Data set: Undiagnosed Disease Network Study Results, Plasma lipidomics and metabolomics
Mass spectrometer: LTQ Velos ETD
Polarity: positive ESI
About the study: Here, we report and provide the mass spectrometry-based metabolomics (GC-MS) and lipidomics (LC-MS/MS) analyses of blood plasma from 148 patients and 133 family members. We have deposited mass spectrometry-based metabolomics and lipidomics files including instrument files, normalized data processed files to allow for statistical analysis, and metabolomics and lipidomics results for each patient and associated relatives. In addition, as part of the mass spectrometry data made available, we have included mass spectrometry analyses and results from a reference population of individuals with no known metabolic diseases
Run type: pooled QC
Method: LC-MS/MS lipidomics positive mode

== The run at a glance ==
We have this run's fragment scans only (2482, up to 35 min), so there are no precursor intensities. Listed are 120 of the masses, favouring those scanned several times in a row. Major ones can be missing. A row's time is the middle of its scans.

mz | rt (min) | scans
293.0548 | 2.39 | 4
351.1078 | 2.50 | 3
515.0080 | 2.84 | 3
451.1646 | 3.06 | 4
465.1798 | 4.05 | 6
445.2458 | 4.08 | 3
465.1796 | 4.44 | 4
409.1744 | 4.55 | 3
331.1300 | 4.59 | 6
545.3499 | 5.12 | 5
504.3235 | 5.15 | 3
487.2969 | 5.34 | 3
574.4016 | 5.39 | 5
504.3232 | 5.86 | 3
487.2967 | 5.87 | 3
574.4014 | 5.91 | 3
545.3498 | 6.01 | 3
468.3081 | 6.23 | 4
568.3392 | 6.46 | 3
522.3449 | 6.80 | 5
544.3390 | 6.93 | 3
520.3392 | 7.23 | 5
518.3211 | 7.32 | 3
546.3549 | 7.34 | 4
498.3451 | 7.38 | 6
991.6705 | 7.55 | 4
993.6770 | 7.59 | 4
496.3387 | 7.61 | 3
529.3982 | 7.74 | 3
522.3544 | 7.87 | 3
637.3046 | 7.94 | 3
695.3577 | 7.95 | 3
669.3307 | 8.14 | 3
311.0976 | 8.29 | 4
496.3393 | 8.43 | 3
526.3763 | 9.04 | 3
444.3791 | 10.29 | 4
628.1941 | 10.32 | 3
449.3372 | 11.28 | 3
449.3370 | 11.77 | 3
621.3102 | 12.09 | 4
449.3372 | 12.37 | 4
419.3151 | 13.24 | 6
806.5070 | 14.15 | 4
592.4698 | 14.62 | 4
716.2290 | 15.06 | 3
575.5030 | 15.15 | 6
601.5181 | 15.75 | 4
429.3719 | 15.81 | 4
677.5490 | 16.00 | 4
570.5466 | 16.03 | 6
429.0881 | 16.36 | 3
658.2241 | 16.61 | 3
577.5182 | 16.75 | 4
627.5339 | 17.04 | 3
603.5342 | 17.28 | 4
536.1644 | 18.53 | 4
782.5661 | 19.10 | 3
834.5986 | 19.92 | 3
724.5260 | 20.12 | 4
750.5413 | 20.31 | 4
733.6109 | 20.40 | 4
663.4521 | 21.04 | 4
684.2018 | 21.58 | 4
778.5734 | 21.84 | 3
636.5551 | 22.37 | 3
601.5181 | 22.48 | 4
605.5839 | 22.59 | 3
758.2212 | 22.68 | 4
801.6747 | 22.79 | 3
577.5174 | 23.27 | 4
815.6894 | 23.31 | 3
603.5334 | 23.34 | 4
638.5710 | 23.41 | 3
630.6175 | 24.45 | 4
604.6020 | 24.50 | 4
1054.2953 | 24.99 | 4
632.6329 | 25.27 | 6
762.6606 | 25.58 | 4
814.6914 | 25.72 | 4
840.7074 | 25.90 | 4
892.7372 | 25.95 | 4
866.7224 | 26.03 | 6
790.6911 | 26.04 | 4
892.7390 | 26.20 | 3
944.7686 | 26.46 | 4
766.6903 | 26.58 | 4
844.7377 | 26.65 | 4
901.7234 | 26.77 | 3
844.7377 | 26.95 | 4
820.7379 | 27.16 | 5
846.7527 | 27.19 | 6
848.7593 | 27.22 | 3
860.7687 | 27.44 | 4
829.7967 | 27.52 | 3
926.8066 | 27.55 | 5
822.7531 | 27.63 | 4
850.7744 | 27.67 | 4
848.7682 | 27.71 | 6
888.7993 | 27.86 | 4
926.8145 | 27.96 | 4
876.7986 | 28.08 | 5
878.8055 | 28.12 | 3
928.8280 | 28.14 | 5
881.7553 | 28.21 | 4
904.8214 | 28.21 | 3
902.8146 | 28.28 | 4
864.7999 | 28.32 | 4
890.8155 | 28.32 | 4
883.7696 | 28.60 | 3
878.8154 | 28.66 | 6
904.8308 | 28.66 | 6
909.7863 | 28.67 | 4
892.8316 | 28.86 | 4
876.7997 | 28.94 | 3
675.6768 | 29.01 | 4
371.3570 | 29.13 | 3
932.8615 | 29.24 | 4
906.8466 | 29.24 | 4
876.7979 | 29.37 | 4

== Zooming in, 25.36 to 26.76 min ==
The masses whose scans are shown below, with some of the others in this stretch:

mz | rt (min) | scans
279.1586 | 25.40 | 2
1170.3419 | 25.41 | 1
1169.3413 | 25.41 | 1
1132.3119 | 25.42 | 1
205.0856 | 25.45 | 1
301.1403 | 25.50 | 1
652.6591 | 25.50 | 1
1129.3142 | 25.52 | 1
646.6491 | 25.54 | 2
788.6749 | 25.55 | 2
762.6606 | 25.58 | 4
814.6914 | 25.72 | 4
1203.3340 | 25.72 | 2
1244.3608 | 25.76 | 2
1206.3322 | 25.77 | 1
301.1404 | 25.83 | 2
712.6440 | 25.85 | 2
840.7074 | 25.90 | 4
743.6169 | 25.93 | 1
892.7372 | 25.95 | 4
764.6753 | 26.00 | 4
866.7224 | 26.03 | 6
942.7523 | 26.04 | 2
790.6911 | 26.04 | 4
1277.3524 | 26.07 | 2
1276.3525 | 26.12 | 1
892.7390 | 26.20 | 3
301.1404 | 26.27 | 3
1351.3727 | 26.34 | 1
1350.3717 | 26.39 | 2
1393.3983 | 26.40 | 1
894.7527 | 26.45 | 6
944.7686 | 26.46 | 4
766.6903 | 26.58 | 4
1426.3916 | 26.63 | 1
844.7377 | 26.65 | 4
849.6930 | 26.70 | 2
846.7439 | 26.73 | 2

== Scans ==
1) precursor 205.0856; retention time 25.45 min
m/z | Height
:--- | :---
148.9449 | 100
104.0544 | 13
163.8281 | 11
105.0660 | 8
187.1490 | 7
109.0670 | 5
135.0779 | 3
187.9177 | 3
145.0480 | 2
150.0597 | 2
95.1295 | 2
Tentative composition C12H13O3+. This scan alone may not settle the call. Some main peaks are unassigned, so the spectrum may be mixed.

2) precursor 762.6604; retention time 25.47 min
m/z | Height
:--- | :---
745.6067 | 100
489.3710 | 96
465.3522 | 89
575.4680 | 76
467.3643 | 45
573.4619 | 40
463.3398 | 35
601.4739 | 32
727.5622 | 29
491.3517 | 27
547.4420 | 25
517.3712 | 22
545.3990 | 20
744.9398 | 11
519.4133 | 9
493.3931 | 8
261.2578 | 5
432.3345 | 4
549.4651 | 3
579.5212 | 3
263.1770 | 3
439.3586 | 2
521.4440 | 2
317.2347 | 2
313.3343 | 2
Ion formula C47H88NO6+; adduct and structure open. This scan alone may not settle the call. Some main peaks are unassigned, so the spectrum may be mixed.

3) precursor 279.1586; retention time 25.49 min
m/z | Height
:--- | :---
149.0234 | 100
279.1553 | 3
Ion C16H23O4+, likely [M+H]+ of C16H22O4; structure open. (p = 0.80). Class: Benzene and substituted derivatives.
Peaks:
  149.0234 C8H5O3+
Chance of each structure for C16H22O4 [M+H]+:
  Dibutyl phthalate, CCCCOC(=O)c1ccccc1C(=O)OCCCC (0.27)
  Diisobutyl phthalate, CC(C)COC(=O)c1ccccc1C(=O)OCC(C)C (0.05)
  Octyl hydrogen phthalate, CCCCCCCCOC(=O)c1ccccc1C(=O)O (0.05)
  other (0.63)

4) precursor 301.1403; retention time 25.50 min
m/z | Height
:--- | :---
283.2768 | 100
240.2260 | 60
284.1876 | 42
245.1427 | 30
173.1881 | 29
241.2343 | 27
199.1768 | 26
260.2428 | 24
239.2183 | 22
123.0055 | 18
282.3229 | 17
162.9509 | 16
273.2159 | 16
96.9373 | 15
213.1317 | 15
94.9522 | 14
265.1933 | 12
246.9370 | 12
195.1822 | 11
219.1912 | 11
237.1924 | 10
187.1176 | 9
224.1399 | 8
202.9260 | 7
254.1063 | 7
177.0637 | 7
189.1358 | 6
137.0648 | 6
Tentative composition C16H22NaO4+. This scan alone may not settle the call.

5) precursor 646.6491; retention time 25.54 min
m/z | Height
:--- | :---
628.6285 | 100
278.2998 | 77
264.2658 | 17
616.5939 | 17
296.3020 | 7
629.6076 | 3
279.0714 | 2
Ion formula C43H84NO2+; adduct and structure open. This scan alone may not settle the call. Some main peaks are unassigned, so the spectrum may be mixed.

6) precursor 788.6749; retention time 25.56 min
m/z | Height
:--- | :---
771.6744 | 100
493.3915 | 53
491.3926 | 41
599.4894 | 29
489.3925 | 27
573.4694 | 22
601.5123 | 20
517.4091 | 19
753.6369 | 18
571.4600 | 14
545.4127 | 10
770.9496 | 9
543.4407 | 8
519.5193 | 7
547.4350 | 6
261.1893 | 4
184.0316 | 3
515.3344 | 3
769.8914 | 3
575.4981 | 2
Tentative composition C49H90NO6+. (p = 0.86). Class: Glycerolipids.
Peaks:
  771.6744 C49H89NO5+•
  753.6369 C49H85O5+
  599.4894 C38H65NO4+•
  571.4600 C36H61NO4+•
  547.4350 C34H59O5+
  543.4407 C35H59O4+
  489.3925 C31H53O4+

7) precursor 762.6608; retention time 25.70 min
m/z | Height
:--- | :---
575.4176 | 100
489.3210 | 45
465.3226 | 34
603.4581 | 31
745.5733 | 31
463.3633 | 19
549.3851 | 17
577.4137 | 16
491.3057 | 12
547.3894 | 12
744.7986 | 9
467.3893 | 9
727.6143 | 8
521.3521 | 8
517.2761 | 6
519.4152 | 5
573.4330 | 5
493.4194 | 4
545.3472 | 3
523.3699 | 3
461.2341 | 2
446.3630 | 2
Tentative composition C47H88NO6+. This scan alone may not settle the call. Some main peaks are unassigned, so the spectrum may be mixed.

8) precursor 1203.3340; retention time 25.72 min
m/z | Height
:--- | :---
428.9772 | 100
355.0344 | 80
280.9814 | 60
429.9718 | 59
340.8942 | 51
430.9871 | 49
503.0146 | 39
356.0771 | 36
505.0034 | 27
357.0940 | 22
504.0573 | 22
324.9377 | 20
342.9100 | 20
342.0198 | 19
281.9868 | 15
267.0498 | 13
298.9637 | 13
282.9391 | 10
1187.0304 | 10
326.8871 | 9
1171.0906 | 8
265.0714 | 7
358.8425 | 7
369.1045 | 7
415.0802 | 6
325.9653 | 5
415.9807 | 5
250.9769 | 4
Likely siloxane background ion. This scan alone may not settle the call. (p = 0.93)

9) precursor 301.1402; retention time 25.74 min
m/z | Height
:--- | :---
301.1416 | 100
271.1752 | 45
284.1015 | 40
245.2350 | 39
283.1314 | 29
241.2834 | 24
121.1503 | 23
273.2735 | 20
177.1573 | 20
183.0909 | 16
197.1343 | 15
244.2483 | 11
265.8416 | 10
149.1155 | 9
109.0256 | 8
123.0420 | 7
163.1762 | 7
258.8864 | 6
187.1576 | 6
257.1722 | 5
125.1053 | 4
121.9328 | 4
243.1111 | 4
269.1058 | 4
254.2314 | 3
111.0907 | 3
Tentative composition C16H22NaO4+. This scan alone may not settle the call.

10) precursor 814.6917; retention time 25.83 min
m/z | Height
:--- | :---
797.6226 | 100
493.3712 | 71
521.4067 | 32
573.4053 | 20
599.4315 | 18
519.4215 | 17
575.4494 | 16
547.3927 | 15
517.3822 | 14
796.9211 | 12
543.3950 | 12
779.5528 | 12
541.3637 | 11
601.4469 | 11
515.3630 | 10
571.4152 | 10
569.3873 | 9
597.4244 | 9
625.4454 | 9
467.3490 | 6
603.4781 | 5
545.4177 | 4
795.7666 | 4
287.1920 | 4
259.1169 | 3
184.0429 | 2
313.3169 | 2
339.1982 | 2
Ion formula C51H92NO6+; adduct and structure open. This scan alone may not settle the call. Some main peaks are unassigned, so the spectrum may be mixed.

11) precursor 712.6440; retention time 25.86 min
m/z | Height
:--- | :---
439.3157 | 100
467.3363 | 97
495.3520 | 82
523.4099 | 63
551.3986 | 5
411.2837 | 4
Ion formula C43H86NO6+; adduct and structure open. This scan alone may not settle the call. Some main peaks are unassigned, so the spectrum may be mixed.

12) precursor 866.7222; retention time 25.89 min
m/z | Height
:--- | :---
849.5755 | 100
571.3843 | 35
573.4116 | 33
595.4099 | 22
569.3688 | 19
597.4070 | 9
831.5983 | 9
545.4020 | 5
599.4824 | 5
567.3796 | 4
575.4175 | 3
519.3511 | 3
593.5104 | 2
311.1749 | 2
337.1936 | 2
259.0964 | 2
Tentative composition C55H96NO6+. This scan alone may not settle the call. Some main peaks are unassigned, so the spectrum may be mixed.

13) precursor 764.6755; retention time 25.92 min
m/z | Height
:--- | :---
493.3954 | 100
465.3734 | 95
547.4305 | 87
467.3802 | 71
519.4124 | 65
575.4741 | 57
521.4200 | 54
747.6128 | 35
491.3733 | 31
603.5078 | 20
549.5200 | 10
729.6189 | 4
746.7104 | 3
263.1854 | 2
Tentative composition C47H90NO6+. Some main peaks are unassigned, so the spectrum may be mixed.

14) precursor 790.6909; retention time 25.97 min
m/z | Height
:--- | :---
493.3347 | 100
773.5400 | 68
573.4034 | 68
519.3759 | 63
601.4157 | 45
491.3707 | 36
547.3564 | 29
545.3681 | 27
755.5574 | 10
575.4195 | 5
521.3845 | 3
Tentative composition C49H92NO6+. This scan alone may not settle the call. Some main peaks are unassigned, so the spectrum may be mixed.

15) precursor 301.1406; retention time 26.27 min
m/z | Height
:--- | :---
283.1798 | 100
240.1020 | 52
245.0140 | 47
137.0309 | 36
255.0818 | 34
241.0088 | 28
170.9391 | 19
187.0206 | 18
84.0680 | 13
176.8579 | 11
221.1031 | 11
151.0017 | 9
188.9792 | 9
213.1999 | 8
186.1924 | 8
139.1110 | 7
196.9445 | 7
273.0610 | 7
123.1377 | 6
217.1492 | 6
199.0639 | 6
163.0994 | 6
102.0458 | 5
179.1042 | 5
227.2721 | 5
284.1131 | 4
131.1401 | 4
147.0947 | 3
Tentative composition C16H22NaO4+. This scan alone may not settle the call.

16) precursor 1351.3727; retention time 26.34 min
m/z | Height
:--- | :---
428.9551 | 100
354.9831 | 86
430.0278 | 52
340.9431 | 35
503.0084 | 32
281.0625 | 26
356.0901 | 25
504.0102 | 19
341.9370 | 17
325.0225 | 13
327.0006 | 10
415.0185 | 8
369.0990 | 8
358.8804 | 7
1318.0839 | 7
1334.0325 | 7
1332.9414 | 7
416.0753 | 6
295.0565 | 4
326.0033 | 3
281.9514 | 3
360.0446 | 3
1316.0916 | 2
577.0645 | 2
Likely siloxane background ion. This scan alone may not settle the call. (p = 0.93)

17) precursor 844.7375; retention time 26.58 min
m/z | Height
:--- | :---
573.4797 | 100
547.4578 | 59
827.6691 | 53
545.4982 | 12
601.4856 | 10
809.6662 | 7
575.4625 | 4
Ion formula C53H98NO6+; adduct and structure open.

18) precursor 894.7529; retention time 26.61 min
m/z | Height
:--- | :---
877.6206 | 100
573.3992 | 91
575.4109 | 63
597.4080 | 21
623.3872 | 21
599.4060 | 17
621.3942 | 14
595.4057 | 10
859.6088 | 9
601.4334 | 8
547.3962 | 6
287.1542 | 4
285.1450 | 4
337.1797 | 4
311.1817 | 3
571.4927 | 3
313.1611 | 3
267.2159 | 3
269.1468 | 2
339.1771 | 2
Tentative composition C57H100NO6+. Some main peaks are unassigned, so the spectrum may be mixed.

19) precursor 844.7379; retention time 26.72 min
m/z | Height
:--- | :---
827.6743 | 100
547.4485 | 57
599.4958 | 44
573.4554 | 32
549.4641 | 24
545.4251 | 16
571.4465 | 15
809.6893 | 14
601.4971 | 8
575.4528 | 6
Tentative composition C53H98NO6+. Some main peaks are unassigned, so the spectrum may be mixed.

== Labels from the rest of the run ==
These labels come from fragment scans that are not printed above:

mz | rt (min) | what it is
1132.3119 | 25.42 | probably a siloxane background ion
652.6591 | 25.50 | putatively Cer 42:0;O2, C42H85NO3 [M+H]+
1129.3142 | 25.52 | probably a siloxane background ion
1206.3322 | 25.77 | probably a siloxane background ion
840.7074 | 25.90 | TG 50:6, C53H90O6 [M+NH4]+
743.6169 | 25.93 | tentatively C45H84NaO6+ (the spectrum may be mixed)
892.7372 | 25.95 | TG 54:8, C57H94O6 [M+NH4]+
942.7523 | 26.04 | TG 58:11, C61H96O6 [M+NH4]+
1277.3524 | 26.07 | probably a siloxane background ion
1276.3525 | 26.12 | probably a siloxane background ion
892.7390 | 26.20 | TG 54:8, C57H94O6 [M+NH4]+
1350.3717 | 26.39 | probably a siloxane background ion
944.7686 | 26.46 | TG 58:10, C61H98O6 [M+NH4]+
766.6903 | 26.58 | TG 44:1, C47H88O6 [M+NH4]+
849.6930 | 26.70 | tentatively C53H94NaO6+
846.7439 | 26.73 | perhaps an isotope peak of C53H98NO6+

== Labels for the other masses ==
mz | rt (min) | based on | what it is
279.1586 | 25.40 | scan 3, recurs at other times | probably C16H22O4 [M+H]+ (perhaps background, or a peak's tail)
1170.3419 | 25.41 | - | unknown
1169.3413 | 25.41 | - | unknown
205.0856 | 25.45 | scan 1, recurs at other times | tentatively C12H13O3+ (the spectrum may be mixed) (perhaps background, or a peak's tail)
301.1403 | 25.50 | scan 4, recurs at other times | tentatively C16H22NaO4+ (perhaps background, or a peak's tail)
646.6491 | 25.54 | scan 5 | probably C43H84NO2+ (the spectrum may be mixed)
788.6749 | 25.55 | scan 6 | tentatively C49H90NO6+
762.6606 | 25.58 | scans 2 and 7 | probably C47H88NO6+ (the spectrum may be mixed)
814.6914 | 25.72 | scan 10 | probably C51H92NO6+ (the spectrum may be mixed)
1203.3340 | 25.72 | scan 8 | probably a siloxane background ion
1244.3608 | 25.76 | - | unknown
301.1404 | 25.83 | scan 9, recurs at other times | tentatively C16H22NaO4+ (perhaps background, or a peak's tail)
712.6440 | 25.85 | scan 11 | probably C43H86NO6+ (the spectrum may be mixed)
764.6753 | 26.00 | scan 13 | tentatively C47H90NO6+ (the spectrum may be mixed)
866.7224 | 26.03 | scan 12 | tentatively C55H96NO6+ (the spectrum may be mixed)
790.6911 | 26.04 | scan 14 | tentatively C49H92NO6+ (the spectrum may be mixed)
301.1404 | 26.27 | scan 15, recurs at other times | tentatively C16H22NaO4+ (perhaps background, or a peak's tail)
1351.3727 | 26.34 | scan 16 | probably a siloxane background ion
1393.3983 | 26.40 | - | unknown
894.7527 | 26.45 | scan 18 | tentatively C57H100NO6+ (the spectrum may be mixed)
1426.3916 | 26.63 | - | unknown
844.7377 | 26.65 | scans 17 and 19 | probably C53H98NO6+